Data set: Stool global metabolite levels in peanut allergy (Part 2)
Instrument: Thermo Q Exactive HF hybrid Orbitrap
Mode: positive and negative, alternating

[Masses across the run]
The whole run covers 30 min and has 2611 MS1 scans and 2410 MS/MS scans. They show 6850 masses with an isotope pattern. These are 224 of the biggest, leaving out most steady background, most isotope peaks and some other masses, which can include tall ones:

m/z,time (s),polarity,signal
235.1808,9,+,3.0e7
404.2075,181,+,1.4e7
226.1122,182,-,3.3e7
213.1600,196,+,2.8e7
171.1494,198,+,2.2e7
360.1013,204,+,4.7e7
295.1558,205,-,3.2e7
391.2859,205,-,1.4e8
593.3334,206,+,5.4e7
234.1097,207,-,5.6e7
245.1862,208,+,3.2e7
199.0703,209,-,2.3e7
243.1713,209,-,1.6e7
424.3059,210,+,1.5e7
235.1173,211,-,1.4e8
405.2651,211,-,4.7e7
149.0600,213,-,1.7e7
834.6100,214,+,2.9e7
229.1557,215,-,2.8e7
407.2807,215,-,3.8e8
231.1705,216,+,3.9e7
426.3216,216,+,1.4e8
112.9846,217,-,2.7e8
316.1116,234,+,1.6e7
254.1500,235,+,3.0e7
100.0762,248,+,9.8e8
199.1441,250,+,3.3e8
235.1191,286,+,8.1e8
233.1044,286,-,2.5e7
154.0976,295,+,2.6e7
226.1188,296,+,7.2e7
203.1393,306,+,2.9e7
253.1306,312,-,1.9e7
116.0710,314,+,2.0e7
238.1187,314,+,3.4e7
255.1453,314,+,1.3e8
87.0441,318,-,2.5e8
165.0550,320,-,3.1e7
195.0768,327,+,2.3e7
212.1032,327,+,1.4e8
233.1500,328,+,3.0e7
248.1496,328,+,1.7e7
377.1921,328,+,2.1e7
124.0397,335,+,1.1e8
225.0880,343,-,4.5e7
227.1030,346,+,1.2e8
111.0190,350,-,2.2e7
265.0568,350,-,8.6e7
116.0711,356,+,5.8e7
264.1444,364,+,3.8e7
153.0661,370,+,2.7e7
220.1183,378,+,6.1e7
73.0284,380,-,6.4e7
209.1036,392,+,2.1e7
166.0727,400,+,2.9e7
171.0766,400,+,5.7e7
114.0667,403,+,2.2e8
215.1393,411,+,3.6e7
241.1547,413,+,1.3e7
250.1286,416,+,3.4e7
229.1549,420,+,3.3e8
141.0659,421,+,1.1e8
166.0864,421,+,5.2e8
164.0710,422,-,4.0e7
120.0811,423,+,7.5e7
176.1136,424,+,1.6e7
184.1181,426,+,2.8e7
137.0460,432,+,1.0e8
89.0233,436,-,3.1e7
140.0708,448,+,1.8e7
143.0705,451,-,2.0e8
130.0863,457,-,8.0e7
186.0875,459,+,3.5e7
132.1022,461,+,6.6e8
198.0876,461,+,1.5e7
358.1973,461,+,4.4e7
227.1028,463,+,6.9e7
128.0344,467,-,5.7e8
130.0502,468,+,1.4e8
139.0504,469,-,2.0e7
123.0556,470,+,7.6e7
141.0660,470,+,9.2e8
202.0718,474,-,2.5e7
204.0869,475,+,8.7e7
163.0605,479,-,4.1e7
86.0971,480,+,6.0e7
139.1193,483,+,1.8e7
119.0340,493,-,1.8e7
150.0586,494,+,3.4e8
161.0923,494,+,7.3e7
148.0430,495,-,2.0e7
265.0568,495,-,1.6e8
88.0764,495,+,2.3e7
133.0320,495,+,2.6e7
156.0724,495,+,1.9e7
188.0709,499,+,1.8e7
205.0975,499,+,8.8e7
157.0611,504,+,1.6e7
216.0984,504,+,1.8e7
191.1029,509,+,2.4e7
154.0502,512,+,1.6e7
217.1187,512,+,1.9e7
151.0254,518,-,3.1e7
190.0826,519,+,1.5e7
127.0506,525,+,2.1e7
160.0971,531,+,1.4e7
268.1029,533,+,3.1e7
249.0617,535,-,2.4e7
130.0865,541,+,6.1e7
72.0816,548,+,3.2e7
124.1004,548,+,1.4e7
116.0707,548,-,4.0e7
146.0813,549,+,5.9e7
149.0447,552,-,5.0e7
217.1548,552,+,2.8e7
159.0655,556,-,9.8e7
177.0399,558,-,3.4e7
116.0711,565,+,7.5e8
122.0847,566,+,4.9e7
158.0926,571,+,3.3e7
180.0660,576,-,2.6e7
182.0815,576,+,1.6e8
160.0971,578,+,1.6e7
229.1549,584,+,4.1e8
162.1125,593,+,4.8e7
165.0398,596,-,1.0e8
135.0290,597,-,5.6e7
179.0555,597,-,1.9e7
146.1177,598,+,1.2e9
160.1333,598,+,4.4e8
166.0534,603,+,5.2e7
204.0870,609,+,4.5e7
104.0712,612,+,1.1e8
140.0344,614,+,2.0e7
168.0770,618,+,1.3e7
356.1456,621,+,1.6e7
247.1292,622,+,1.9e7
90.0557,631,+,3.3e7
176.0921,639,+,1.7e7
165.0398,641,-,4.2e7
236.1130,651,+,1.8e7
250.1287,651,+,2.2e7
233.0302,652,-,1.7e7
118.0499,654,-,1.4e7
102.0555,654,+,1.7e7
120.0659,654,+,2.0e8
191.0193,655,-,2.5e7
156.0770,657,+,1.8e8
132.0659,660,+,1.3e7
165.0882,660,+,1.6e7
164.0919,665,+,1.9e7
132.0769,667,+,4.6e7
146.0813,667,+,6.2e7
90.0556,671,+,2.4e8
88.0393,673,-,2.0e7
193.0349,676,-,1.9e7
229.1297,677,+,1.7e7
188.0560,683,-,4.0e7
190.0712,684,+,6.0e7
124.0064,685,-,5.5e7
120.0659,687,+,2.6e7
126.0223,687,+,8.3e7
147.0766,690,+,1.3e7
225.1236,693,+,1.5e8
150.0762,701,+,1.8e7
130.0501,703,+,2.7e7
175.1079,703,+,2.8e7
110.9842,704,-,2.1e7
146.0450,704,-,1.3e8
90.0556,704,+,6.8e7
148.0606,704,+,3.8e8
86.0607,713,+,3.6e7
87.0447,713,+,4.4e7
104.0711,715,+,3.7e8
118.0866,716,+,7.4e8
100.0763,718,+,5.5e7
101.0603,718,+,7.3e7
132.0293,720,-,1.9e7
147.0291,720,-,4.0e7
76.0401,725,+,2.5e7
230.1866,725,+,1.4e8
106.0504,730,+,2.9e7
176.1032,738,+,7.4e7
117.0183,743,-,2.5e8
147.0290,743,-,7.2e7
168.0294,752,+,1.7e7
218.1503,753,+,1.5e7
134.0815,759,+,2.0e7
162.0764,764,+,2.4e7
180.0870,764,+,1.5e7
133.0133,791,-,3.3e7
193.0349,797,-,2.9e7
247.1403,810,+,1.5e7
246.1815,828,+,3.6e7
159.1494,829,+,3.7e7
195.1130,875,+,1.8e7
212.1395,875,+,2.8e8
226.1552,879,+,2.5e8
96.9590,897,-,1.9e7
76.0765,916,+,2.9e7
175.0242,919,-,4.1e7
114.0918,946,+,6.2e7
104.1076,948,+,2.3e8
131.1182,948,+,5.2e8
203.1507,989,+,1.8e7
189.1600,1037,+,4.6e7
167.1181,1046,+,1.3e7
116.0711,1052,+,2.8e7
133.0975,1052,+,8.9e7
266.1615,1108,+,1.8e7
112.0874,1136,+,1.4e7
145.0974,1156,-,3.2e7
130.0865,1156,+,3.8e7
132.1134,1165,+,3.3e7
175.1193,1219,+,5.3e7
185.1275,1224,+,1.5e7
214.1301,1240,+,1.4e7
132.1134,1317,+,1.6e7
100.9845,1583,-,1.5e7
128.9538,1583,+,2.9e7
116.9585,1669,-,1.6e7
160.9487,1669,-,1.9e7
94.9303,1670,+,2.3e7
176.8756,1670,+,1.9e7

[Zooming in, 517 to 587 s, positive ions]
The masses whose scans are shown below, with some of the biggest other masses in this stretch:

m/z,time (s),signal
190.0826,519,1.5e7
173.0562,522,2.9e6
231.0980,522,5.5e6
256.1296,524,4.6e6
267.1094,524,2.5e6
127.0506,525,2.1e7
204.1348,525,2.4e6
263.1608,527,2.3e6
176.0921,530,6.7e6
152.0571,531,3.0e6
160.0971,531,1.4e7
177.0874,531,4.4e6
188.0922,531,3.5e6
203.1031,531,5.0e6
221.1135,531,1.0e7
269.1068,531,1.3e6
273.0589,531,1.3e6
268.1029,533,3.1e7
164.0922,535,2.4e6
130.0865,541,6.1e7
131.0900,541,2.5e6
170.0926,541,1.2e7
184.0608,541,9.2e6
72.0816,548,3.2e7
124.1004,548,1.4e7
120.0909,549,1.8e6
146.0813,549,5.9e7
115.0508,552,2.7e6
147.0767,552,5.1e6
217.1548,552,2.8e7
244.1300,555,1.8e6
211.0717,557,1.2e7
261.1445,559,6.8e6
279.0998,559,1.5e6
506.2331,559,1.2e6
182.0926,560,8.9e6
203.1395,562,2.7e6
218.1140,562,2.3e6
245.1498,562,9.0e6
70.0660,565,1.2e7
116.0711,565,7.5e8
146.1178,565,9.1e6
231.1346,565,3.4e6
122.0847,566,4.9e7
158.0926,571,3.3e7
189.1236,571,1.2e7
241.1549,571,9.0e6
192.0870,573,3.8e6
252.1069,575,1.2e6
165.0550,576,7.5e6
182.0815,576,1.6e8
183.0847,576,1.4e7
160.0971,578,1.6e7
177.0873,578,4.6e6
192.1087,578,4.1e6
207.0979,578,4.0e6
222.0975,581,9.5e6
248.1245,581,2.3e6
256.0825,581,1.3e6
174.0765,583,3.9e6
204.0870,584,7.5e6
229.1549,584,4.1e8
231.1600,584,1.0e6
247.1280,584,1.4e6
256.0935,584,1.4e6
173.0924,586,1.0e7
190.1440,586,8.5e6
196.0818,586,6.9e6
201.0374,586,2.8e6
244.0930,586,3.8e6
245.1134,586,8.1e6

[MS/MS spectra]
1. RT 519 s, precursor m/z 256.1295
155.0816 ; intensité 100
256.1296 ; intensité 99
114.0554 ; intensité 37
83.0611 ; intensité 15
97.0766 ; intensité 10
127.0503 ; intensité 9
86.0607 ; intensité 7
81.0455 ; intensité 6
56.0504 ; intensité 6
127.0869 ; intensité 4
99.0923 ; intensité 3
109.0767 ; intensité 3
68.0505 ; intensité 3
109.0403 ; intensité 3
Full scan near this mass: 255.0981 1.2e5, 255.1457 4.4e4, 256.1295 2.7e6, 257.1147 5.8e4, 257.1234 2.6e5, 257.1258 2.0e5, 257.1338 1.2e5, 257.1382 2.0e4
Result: Fragment formulas: 155.0816 C7H11N2O2+, 114.0554 C5H8NO2+, 97.0766 C5H9N2+, 83.0611 C4H7N2+. Composition C11H18N3O4+; not identified further. Confidence 0.96. Class: Carboxylic acids and derivatives.

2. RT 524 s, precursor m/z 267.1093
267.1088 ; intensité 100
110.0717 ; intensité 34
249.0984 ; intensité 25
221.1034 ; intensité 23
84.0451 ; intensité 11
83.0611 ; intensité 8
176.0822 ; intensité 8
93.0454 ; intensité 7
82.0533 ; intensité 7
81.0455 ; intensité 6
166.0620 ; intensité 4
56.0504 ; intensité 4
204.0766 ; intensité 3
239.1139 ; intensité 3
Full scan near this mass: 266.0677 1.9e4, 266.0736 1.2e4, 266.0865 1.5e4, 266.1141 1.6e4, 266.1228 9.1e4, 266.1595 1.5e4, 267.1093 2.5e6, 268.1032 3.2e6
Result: Peaks explained: 249.0984 C11H13N4O3+, 110.0717 C5H8N3+. C11H15N4O4+; most likely C11H14N4O4 as [M+H]+. No structure assigned. Confidence 0.91. Class: Carboxylic acids and derivatives.
Candidates for C11H14N4O4 [M+H]+, with the chance of each:
- O=C1CCC(C(=O)NC(Cc2cnc[nH]2)C(=O)O)N1, p=0.60
- other, p=0.40

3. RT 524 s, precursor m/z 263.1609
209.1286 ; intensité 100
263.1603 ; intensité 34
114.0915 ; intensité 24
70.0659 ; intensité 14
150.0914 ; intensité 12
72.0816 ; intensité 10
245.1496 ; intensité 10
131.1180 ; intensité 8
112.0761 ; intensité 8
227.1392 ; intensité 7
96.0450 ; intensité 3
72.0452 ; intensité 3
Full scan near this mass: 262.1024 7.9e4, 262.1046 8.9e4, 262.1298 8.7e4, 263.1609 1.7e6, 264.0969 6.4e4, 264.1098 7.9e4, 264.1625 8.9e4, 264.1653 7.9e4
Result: Peaks explained: 245.1496 C11H21N2O4+, 209.1286 C11H17N2O2+, 150.0914 C9H12NO+, 114.0915 C6H12NO+, 72.0816 C4H10N+, 70.0659 C4H8N+. C11H23N2O5+; most likely C11H22N2O5 as [M+H]+. No structure assigned. Confidence 0.88.
Candidates for C11H22N2O5 [M+H]+, with the chance of each:
- CC(=O)NCCCCNCC(=O)C(O)C(O)CO (in silico), p=0.14
- other, p=0.86

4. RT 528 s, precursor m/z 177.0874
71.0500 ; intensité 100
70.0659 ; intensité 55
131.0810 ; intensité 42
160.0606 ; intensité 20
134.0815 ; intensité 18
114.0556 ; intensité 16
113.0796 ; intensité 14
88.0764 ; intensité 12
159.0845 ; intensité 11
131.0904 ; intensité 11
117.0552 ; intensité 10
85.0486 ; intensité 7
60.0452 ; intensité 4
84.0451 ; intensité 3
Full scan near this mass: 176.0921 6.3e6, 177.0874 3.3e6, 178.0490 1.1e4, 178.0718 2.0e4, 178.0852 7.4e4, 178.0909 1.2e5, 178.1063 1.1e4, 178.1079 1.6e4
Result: Best ion formula, uncertain: C6H13N2O4+. Confidence 0.88.

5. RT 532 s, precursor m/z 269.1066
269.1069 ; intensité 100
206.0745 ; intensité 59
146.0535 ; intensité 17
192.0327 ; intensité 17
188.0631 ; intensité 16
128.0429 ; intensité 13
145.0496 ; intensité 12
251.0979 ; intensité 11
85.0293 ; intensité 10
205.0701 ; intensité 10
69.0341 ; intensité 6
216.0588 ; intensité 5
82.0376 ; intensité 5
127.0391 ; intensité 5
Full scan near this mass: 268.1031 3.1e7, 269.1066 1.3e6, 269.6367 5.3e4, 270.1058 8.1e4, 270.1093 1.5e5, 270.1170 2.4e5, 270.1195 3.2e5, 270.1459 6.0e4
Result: Best ion formula, uncertain: C11H15N4O4+. The selected precursor is its M+2 isotope peak.

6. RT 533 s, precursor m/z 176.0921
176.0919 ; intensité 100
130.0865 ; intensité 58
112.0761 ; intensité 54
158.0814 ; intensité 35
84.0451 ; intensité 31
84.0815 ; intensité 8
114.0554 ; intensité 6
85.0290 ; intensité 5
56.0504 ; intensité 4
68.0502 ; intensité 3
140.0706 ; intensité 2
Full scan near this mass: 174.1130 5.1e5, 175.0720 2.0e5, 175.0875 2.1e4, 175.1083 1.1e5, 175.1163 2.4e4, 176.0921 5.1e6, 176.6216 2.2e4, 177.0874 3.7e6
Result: The precursor loses H2O (water) to 158.0814, CH2O2 (formic acid (or H2O + CO)) to 130.0865. [M+H]+ of C7H13NO4; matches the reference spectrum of C(CC(=O)O)C(NCC)C(=O)O.

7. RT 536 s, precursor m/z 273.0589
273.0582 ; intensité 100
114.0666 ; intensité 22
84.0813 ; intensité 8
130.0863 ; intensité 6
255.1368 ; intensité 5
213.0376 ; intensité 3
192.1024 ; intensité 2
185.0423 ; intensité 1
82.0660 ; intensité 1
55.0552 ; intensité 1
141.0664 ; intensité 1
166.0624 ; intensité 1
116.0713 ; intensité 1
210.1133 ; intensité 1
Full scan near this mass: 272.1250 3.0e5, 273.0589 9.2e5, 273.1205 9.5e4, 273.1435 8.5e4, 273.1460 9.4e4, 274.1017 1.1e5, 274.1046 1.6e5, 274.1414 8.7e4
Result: Losses from the precursor: C2H4O2 to 213.0376. Low-mass fragments fit 82.0660 C5H8N+.

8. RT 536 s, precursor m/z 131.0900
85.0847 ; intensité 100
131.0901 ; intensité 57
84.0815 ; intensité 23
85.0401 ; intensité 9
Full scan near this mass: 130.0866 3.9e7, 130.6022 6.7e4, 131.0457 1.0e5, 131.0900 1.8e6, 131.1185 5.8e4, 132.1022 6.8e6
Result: Composition C6H12NO2+; not identified further. The selected precursor is its M+1 isotope peak.

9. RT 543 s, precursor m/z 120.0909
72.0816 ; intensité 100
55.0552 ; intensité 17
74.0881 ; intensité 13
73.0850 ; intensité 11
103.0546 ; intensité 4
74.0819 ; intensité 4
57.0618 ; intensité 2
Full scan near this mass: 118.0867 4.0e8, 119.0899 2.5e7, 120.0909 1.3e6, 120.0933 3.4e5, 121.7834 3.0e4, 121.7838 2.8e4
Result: Low-mass fragments fit 72.0816 C4H10N+, 55.0552 C4H7+.

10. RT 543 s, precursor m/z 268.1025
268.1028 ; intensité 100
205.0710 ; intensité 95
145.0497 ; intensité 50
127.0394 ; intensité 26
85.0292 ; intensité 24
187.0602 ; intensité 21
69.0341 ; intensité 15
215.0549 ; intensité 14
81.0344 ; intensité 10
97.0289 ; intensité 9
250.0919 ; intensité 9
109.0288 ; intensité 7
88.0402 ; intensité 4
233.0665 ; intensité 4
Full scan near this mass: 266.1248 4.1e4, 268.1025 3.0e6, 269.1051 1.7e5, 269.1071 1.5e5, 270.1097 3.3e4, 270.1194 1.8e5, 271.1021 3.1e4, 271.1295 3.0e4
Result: Low-mass fragments fit 127.0394 C6H7O3+, 97.0289 C5H5O2+, 85.0292 C4H5O2+, 81.0344 C5H5O+, 69.0341 C4H5O+.

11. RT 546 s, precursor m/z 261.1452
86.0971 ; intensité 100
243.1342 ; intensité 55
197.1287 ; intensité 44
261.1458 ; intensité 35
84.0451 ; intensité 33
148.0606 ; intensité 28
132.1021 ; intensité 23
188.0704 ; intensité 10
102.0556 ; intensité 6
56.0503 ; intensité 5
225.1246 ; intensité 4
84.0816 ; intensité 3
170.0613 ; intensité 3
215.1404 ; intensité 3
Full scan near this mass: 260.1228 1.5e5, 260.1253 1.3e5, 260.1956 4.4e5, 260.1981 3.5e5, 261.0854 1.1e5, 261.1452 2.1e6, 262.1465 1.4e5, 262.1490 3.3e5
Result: Assigned ions: 243.1342 C11H19N2O4+, 197.1287 C10H17N2O2+, 86.0971 C5H12N+. C11H21N2O5+; most likely C11H20N2O5 as [M+H]+. No structure assigned. Confidence 0.97. Class: Carboxylic acids and derivatives.
Candidates for C11H20N2O5 [M+H]+, with the chance of each:
- Glu-Leu, CC(C)CC(NC(=O)C(N)CCC(=O)O)C(=O)O, p=0.19
- glutamylisoleucine, CCC(C)C(NC(=O)C(N)CCC(=O)O)C(=O)O, p=0.10
- other, p=0.71

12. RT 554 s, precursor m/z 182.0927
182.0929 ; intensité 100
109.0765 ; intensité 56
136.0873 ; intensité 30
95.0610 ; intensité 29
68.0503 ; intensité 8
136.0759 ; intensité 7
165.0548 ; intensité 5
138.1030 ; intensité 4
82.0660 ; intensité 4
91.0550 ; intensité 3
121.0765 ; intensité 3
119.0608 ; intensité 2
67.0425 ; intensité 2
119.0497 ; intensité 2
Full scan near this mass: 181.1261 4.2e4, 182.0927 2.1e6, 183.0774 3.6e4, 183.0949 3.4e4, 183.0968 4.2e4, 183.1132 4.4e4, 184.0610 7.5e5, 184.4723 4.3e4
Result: Assigned ions: 136.0873 C7H10N3+, 109.0765 C6H9N2+. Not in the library, but it fragments like histidine (NC(Cc1cnc[nH]1)C(=O)O) offset by +26.0157 = +C2H2. Likely C8H11N3O2, observed as [M+H]+. The link is tentative.

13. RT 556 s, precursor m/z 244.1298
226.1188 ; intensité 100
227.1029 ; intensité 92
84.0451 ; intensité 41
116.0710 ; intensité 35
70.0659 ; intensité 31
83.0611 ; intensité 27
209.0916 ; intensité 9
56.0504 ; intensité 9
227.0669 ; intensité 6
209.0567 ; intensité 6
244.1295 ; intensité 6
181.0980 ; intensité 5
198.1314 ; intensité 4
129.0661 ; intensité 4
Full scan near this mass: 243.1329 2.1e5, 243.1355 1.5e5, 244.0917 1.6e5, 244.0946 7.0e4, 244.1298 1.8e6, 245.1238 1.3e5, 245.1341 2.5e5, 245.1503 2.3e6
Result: Assigned product ions: 227.1029 C10H15N2O4+, 226.1188 C10H16N3O3+, 116.0710 C5H10NO2+, 84.0451 C4H6NO+. Tentatively glutaminylproline, NC(=O)CCC(N)C(=O)N1CCCC1C(=O)O or a related isomer (C10H17N3O4, [M+H]+). Confidence 0.52. Class: Carboxylic acids and derivatives.
Candidates for C10H17N3O4 [M+H]+, with the chance of each:
- glutaminylproline, NC(=O)CCC(N)C(=O)N1CCCC1C(=O)O, p=0.36
- other, p=0.64

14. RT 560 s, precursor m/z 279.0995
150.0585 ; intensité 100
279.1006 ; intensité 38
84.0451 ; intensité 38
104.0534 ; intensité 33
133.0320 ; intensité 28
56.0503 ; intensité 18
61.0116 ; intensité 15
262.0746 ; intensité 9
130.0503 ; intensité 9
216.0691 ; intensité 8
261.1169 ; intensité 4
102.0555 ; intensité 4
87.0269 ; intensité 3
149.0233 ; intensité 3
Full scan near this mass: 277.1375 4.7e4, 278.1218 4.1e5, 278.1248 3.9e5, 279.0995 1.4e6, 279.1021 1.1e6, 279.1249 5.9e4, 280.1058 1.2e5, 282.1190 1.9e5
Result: Fragment formulas: 150.0585 C5H12NO2S+, 133.0320 C5H9O2S+, 104.0534 C4H10NS+, 84.0451 C4H6NO+, 61.0116 C2H5S+, 56.0503 C3H6N+. [M+H]+ of gamma-Glutamylmethionine (C10H18N2O5S); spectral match. CSCCC(N=C(O)CCC(N)C(=O)O)C(=O)O

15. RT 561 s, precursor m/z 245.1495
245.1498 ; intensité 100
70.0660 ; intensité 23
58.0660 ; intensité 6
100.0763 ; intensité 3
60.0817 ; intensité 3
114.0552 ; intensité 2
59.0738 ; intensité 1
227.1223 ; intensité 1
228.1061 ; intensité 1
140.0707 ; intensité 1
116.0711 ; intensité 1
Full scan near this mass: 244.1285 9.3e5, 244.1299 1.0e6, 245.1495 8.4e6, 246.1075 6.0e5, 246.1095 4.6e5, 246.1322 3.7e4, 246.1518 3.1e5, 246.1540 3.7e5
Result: Peaks explained: 70.0660 C4H8N+, 58.0660 C3H8N+. Composition C11H21N2O4+; not identified further. Confidence 0.98. Class: Carboxylic acids and derivatives.

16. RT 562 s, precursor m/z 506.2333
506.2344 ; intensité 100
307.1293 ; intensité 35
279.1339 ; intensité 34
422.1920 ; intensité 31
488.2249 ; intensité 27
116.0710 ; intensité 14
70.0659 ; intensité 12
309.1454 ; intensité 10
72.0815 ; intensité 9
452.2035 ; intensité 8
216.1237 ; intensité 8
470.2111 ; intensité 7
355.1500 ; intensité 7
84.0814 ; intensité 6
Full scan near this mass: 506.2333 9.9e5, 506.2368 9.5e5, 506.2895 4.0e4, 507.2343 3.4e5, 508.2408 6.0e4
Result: Tentative formulas, best first: C25H36N3O6S+, score 0.20. Losses from the precursor: H2O to 488.2249. Low-mass fragments fit 116.0710 C5H10NO2+, 84.0814 C5H10N+, 72.0815 C4H10N+, 70.0659 C4H8N+. The spectrum may be mixed.

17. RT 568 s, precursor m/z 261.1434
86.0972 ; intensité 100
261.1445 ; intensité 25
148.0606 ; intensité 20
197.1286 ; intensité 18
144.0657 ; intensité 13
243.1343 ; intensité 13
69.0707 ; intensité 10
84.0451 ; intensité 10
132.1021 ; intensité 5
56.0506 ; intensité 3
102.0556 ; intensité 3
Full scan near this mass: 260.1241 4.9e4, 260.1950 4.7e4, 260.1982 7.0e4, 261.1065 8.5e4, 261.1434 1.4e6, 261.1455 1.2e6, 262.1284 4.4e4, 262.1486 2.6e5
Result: Fragment formulas: 197.1286 C10H17N2O2+, 148.0606 C5H10NO4+, 86.0972 C5H12N+. Likely Leu-Glu, CC(C)CC(N)C(=O)NC(CCC(=O)O)C(=O)O or a close isomer (C11H20N2O5, [M+H]+). Confidence 0.85. Class: Carboxylic acids and derivatives. The spectrum may be mixed.

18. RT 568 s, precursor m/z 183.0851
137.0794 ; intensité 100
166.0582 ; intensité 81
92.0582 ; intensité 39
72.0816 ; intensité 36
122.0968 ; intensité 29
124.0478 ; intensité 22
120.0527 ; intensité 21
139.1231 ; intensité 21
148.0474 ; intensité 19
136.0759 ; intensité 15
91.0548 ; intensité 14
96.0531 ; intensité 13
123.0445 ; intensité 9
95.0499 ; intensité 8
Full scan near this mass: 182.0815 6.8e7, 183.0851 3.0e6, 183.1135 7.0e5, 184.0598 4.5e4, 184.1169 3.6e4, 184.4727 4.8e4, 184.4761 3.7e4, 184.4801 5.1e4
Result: Composition C9H12NO3+; not identified further. The selected precursor is its M+1 isotope peak.

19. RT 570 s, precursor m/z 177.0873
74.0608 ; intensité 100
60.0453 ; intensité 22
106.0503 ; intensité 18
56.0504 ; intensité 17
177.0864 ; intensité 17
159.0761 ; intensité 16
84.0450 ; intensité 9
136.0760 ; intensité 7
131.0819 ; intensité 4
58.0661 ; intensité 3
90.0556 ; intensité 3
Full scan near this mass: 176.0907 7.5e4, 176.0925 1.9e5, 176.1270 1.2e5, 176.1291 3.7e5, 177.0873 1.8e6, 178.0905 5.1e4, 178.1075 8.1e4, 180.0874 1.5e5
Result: Peaks explained: 74.0608 C3H8NO+, 60.0453 C2H6NO+. C6H13N2O4+; most likely C6H12N2O4 as [M+H]+. No structure assigned. Confidence 0.95.
Candidates for C6H12N2O4 [M+H]+, with the chance of each:
- H-Thr-Gly-OH, CC(O)C(N)C(=O)NCC(=O)O, p=0.18
- Glycyl-dl-threonine, CC(O)C(NC(=O)CN)C(=O)O, p=0.12
- H-ser-ala-oh, CC(NC(=O)C(N)CO)C(=O)O, p=0.04
- CNC(CO)C(=O)NCC(=O)O (in silico), p=0.03
- other, p=0.63

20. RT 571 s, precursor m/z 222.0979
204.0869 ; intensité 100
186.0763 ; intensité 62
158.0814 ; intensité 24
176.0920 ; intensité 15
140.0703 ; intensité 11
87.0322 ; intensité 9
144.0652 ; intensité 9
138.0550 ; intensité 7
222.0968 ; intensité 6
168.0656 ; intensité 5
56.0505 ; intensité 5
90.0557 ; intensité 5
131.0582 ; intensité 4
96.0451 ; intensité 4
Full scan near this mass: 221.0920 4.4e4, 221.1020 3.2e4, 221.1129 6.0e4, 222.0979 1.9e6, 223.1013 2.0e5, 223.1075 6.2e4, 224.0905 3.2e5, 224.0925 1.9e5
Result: Fragments: 204.0869 C8H14NO5+, 186.0763 C8H12NO4+. C8H16NO6+; most likely C8H15NO6 as [M+H]+. No structure assigned. Confidence 0.99.

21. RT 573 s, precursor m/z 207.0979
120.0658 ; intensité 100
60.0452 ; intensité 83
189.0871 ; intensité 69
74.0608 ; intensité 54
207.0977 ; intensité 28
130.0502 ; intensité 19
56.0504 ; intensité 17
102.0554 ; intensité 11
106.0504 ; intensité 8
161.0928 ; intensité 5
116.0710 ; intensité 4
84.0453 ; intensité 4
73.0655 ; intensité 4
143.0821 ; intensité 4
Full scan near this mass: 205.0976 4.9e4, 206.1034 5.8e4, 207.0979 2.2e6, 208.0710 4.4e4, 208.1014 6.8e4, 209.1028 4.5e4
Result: Assigned ions: 189.0871 C7H13N2O4+, 130.0502 C5H8NO3+, 120.0658 C4H10NO3+, 74.0608 C3H8NO+, 60.0452 C2H6NO+, 56.0504 C3H6N+. Likely Serinylthreonine, CC(O)C(NC(=O)C(N)CO)C(=O)O or a close isomer (C7H14N2O5, [M+H]+). Confidence 0.71. Class: Carboxylic acids and derivatives.

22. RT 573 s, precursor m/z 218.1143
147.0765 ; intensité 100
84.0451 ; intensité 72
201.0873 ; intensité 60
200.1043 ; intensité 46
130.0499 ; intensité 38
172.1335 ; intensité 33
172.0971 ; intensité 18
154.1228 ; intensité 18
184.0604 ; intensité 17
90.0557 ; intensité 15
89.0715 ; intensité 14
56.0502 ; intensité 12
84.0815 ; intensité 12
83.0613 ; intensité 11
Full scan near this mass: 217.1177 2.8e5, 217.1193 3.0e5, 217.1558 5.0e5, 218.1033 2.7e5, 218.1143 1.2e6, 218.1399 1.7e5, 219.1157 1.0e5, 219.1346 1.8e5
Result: Fragment formulas: 201.0873 C8H13N2O4+, 200.1043 C8H14N3O3+, 147.0765 C5H11N2O3+, 130.0499 C5H8NO3+, 90.0557 C3H8NO2+, 84.0451 C4H6NO+. Tentatively Alanyl-l-glutamine, CC(N)C(=O)NC(CCC(N)=O)C(=O)O or a related isomer (C8H15N3O4, [M+H]+). Confidence 0.55. Class: Carboxylic acids and derivatives.

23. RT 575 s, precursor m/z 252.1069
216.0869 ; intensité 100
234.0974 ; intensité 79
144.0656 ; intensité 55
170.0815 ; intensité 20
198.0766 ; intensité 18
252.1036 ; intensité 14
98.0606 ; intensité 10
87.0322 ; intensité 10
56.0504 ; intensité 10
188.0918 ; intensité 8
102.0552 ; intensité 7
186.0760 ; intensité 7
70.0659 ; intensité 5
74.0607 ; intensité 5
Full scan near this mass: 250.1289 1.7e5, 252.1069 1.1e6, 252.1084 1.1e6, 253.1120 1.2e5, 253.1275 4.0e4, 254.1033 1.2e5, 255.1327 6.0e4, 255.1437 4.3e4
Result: Fragment formulas: 234.0974 C9H16NO6+, 216.0869 C9H14NO5+, 170.0815 C8H12NO3+, 144.0656 C6H10NO3+. C9H18NO7+; most likely C9H17NO7 as [M+H]+. No structure assigned. Confidence 0.99. Class: Carboxylic acids and derivatives.
Candidates for C9H17NO7 [M+H]+, with the chance of each:
- CC(O)C(O)C(O)C(=O)NC(C)(CO)C(=O)O, p=0.05
- CC(O)C(NC(C=O)C(O)C(O)CO)C(=O)O (in silico), p=0.05
- other, p=0.90

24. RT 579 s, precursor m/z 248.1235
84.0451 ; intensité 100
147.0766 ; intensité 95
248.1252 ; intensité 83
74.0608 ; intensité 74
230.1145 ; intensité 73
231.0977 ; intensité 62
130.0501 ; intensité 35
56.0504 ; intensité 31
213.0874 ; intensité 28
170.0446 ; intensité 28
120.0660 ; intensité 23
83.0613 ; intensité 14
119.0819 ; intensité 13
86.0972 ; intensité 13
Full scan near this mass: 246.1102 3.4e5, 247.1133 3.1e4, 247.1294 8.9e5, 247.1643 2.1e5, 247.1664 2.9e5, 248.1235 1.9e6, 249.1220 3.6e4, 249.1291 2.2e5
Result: Tentatively H-thr-gln-oh, CC(O)C(N)C(=O)NC(CCC(N)=O)C(=O)O or a related isomer (C9H17N3O5, [M+H]+). Confidence 0.55. Class: Carboxylic acids and derivatives.

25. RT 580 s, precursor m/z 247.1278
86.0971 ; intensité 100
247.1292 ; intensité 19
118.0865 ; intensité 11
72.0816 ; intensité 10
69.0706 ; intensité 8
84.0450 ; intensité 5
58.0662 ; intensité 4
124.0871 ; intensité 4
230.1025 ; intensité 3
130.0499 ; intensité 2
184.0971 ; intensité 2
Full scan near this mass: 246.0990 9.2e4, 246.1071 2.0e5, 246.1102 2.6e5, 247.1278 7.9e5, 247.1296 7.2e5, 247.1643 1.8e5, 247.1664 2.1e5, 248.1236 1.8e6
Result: Fragments: 118.0865 C5H12NO2+, 86.0971 C5H12N+. C10H19N2O5+; most likely C10H18N2O5 as [M+H]+. No structure assigned. Confidence 0.97. Class: Carboxylic acids and derivatives.
Candidates for C10H18N2O5 [M+H]+, with the chance of each:
- Ile-Asp, CCC(C)C(N)C(=O)NC(CC(=O)O)C(=O)O, p=0.46
- Leu-Asp, CC(C)CC(N)C(=O)NC(CC(=O)O)C(=O)O, p=0.06
- other, p=0.48

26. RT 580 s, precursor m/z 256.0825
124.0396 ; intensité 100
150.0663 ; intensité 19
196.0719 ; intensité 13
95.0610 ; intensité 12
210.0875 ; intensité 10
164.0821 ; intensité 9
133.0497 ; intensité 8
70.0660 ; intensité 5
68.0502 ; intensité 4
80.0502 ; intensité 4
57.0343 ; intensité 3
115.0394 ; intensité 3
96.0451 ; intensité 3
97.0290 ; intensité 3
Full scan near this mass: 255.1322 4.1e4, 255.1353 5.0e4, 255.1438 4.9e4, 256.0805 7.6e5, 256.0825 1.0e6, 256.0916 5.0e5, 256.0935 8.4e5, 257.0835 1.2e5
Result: Assigned ions: 133.0497 C5H9O4+, 124.0396 C6H6NO2+, 70.0660 C4H8N+. [M]+ of C11H14NO6, probably ribosylnicotinic acid, O=C([O-])c1ccc[n+](C2OC(CO)C(O)C2O)c1. Confidence 0.80. Class: Organooxygen compounds. The spectrum may be mixed.
Candidates for C11H13NO6 [M]+, with the chance of each:
- ribosylnicotinic acid, O=C([O-])c1ccc[n+](C2OC(CO)C(O)C2O)c1, p=0.80
- other, p=0.20

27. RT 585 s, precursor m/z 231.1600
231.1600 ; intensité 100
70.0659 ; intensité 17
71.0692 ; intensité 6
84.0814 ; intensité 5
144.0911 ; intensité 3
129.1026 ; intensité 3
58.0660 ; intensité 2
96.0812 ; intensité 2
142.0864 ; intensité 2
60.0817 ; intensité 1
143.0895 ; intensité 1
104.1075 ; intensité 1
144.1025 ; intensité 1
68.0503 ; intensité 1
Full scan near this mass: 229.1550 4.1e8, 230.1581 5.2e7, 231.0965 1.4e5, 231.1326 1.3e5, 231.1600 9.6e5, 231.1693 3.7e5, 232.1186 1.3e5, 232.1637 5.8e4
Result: Low-mass fragments fit 96.0812 C6H10N+, 84.0814 C5H10N+, 70.0659 C4H8N+, 60.0817 C3H10N+, 58.0660 C3H8N+.

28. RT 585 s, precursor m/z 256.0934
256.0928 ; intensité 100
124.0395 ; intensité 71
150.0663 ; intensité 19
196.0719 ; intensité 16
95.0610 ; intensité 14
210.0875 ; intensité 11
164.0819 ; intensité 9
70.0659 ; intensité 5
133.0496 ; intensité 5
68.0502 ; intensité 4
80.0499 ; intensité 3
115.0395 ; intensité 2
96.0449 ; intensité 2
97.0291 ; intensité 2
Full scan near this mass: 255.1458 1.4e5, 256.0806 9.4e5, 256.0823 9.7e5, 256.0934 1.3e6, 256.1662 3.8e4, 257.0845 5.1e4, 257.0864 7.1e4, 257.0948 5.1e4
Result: Fragments: 150.0663 C7H8N3O+, 124.0395 C6H6NO2+. Best ion formula, uncertain: C10H14N3O5+. Confidence 0.65. The spectrum may be mixed.

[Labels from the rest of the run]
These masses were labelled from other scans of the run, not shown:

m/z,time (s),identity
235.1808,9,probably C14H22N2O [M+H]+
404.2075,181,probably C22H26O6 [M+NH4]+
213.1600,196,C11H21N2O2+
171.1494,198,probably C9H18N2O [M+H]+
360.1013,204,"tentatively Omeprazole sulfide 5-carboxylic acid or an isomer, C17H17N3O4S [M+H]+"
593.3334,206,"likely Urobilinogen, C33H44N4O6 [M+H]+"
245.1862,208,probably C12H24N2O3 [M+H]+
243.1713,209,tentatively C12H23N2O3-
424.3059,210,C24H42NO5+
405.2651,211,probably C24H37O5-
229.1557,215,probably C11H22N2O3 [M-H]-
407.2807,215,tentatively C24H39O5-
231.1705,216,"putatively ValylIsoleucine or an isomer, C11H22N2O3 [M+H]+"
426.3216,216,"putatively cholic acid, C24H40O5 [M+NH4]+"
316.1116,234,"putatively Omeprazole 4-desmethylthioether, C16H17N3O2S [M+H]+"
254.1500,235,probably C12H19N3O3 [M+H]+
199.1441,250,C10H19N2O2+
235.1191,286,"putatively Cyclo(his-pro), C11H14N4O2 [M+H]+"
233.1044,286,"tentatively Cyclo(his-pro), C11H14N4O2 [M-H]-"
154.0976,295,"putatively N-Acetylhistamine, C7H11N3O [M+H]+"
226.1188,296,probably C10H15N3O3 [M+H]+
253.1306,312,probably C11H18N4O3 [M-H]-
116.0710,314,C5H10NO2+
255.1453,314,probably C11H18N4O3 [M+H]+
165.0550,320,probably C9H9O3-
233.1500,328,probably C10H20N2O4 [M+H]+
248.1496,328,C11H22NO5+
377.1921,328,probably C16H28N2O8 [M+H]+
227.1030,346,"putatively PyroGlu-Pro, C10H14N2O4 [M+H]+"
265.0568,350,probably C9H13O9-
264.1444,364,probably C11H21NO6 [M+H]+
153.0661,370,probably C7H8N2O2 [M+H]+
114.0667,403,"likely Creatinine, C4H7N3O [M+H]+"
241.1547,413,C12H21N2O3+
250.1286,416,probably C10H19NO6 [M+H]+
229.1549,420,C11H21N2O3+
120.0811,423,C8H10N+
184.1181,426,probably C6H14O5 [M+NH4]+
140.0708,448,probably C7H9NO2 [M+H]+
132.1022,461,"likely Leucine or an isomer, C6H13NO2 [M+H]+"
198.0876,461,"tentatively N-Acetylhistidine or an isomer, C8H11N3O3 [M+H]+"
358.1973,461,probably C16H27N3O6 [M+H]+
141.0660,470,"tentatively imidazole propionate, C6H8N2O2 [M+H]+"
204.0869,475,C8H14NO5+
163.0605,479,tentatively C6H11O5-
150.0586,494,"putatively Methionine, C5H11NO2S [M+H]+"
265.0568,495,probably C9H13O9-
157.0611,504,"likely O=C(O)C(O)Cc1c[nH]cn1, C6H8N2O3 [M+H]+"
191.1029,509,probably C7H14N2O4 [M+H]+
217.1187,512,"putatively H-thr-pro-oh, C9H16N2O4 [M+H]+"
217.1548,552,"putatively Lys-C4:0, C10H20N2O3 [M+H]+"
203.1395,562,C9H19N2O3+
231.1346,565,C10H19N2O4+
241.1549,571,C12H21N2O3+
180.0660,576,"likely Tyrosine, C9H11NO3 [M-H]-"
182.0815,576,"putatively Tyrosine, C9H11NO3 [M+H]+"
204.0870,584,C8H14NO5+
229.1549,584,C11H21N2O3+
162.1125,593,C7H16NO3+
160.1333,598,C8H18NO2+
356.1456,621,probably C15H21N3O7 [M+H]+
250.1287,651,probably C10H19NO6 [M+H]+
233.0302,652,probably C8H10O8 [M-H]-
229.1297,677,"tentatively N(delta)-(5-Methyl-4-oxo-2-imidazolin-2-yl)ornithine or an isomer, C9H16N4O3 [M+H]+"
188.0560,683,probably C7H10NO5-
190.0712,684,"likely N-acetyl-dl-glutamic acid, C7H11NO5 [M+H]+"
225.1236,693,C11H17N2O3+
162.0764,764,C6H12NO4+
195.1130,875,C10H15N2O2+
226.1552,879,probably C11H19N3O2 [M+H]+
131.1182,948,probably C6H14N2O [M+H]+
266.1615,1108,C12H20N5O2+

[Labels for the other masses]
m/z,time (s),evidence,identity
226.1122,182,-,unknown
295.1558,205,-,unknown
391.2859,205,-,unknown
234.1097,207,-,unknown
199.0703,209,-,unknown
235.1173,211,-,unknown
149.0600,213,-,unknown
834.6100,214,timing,probably [2M+NH4]+ of the molecule that gives 426.3216 (putatively cholic acid)
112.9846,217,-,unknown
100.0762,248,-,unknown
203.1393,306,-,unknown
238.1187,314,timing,probably [M+H-NH3]+ of the molecule that gives 255.1453 (C11H18N4O3)
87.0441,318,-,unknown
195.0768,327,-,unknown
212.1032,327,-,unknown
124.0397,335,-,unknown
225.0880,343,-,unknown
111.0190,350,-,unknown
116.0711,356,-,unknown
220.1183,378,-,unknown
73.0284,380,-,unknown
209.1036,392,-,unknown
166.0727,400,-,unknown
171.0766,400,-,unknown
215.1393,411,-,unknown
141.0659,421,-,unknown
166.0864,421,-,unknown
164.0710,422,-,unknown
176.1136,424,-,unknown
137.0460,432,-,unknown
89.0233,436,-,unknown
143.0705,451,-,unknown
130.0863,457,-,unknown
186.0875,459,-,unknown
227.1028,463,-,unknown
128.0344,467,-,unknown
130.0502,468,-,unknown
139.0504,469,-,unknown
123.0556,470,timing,probably [M+H-H2O]+ of the molecule that gives 141.0660 (tentatively imidazole propionate)
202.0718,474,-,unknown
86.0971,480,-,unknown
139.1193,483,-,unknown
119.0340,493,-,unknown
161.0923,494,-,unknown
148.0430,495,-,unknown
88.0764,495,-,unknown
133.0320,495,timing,probably [M+H-NH3]+ of the molecule that gives 150.0586 (putatively Methionine)
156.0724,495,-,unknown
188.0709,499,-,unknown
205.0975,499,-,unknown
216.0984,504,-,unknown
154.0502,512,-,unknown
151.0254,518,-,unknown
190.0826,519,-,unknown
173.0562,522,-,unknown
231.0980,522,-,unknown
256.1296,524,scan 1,C11H18N3O4+
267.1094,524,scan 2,probably C11H14N4O4 [M+H]+
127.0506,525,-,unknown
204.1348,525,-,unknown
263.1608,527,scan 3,probably C11H22N2O5 [M+H]+
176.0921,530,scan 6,"putatively CCNC(CCC(=O)O)C(=O)O, C7H13NO4 [M+H]+"
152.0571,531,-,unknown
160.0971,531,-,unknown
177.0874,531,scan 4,tentatively C6H13N2O4+
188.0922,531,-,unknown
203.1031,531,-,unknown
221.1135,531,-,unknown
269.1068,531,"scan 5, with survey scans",probably an isotope peak of 268.1029
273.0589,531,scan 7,unknown
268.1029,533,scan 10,unknown
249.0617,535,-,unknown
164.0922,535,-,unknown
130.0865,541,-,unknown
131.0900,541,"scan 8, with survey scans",probably an isotope peak of 130.0865
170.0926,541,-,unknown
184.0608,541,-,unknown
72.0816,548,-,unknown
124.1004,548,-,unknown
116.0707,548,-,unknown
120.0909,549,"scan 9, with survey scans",probably an isotope peak of 118.0867
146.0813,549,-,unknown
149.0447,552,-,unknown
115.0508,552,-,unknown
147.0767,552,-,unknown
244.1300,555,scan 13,"tentatively glutaminylproline or an isomer, C10H17N3O4 [M+H]+"
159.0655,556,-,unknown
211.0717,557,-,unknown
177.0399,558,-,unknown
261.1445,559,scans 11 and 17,"likely Leu-Glu or an isomer, C11H20N2O5 [M+H]+ (the spectrum may be mixed)"
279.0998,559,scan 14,"putatively gamma-Glutamylmethionine, C10H18N2O5S [M+H]+"
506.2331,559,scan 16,unknown
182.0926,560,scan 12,probably C8H11N3O2 [M+H]+
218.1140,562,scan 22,"tentatively Alanyl-l-glutamine or an isomer, C8H15N3O4 [M+H]+"
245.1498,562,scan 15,C11H21N2O4+
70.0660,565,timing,probably an in-source fragment of the molecule that gives 245.1498 (C11H21N2O4+)
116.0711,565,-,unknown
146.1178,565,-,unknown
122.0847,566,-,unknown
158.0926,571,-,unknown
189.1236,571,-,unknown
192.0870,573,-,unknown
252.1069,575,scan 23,probably C9H17NO7 [M+H]+
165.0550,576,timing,probably [M+H-NH3]+ of the molecule that gives 182.0815 (putatively Tyrosine)
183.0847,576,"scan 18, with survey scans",probably an isotope peak of 182.0815
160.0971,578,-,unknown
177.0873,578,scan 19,probably C6H12N2O4 [M+H]+
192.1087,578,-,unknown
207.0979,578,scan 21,"likely Serinylthreonine or an isomer, C7H14N2O5 [M+H]+"
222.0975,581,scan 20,probably C8H15NO6 [M+H]+
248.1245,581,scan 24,"tentatively H-thr-gln-oh or an isomer, C9H17N3O5 [M+H]+"
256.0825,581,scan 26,"likely ribosylnicotinic acid, C11H14NO6 [M]+ (the spectrum may be mixed)"
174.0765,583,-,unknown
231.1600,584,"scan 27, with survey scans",probably an isotope peak of 229.1549
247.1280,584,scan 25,probably C10H18N2O5 [M+H]+
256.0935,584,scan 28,tentatively C10H14N3O5+ (the spectrum may be mixed)
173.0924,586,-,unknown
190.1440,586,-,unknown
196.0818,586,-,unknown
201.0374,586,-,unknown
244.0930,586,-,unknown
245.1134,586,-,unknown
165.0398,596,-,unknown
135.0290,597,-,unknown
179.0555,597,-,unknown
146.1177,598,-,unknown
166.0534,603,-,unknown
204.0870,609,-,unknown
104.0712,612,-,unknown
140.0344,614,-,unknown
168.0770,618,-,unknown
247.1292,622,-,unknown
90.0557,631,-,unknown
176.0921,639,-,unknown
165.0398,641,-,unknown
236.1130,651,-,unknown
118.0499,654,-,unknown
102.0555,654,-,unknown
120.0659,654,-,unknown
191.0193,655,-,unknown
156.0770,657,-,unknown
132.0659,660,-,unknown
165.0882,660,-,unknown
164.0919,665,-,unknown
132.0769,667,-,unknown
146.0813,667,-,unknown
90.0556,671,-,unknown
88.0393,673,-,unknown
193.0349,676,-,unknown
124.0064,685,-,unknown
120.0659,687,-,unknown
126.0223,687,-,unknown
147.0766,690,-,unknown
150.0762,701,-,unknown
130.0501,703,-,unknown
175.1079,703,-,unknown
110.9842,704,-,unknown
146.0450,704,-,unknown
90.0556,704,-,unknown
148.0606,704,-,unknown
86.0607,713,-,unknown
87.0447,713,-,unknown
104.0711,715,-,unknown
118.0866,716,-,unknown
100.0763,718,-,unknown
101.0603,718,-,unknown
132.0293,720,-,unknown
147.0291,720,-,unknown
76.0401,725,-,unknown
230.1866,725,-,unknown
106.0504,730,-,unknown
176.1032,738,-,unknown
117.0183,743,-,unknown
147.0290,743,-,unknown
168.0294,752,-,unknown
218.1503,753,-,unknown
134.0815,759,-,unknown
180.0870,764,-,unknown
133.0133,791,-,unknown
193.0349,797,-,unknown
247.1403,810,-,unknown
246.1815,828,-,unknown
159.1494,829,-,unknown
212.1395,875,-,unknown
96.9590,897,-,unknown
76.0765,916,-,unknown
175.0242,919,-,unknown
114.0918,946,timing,probably [M+H-NH3]+ of the molecule that gives 131.1182 (C6H14N2O)
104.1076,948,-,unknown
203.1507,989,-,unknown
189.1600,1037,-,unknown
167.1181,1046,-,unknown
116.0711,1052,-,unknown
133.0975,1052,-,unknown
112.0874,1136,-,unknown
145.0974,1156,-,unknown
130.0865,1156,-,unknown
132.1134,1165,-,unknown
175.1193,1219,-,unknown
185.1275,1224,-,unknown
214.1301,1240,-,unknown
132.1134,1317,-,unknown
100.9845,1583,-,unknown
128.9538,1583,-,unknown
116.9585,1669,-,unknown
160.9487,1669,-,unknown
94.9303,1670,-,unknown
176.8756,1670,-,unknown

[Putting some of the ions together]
- At 216 s, 2 masses probably come from one molecule, putatively cholic acid (C24H40O5): 426.3216 [M+NH4]+ and 834.6100 [2M+NH4]+.
- At 314 s, 2 masses probably come from one molecule, C11H18N4O3: 255.1453 [M+H]+ and 238.1187 [M+H-NH3]+.
- At 470 s, 2 masses probably come from one molecule, tentatively imidazole propionate (C6H8N2O2): 141.0660 [M+H]+ and 123.0556 [M+H-H2O]+.
- At 494 s, 2 masses probably come from one molecule, putatively Methionine (C5H11NO2S): 150.0586 [M+H]+ and 133.0320 [M+H-NH3]+.
- At 576 s, 2 masses probably come from one molecule, putatively Tyrosine (C9H11NO3): 182.0815 [M+H]+ and 165.0550 [M+H-NH3]+.
- At 948 s, 2 masses probably come from one molecule, C6H14N2O: 131.1182 [M+H]+ and 114.0918 [M+H-NH3]+.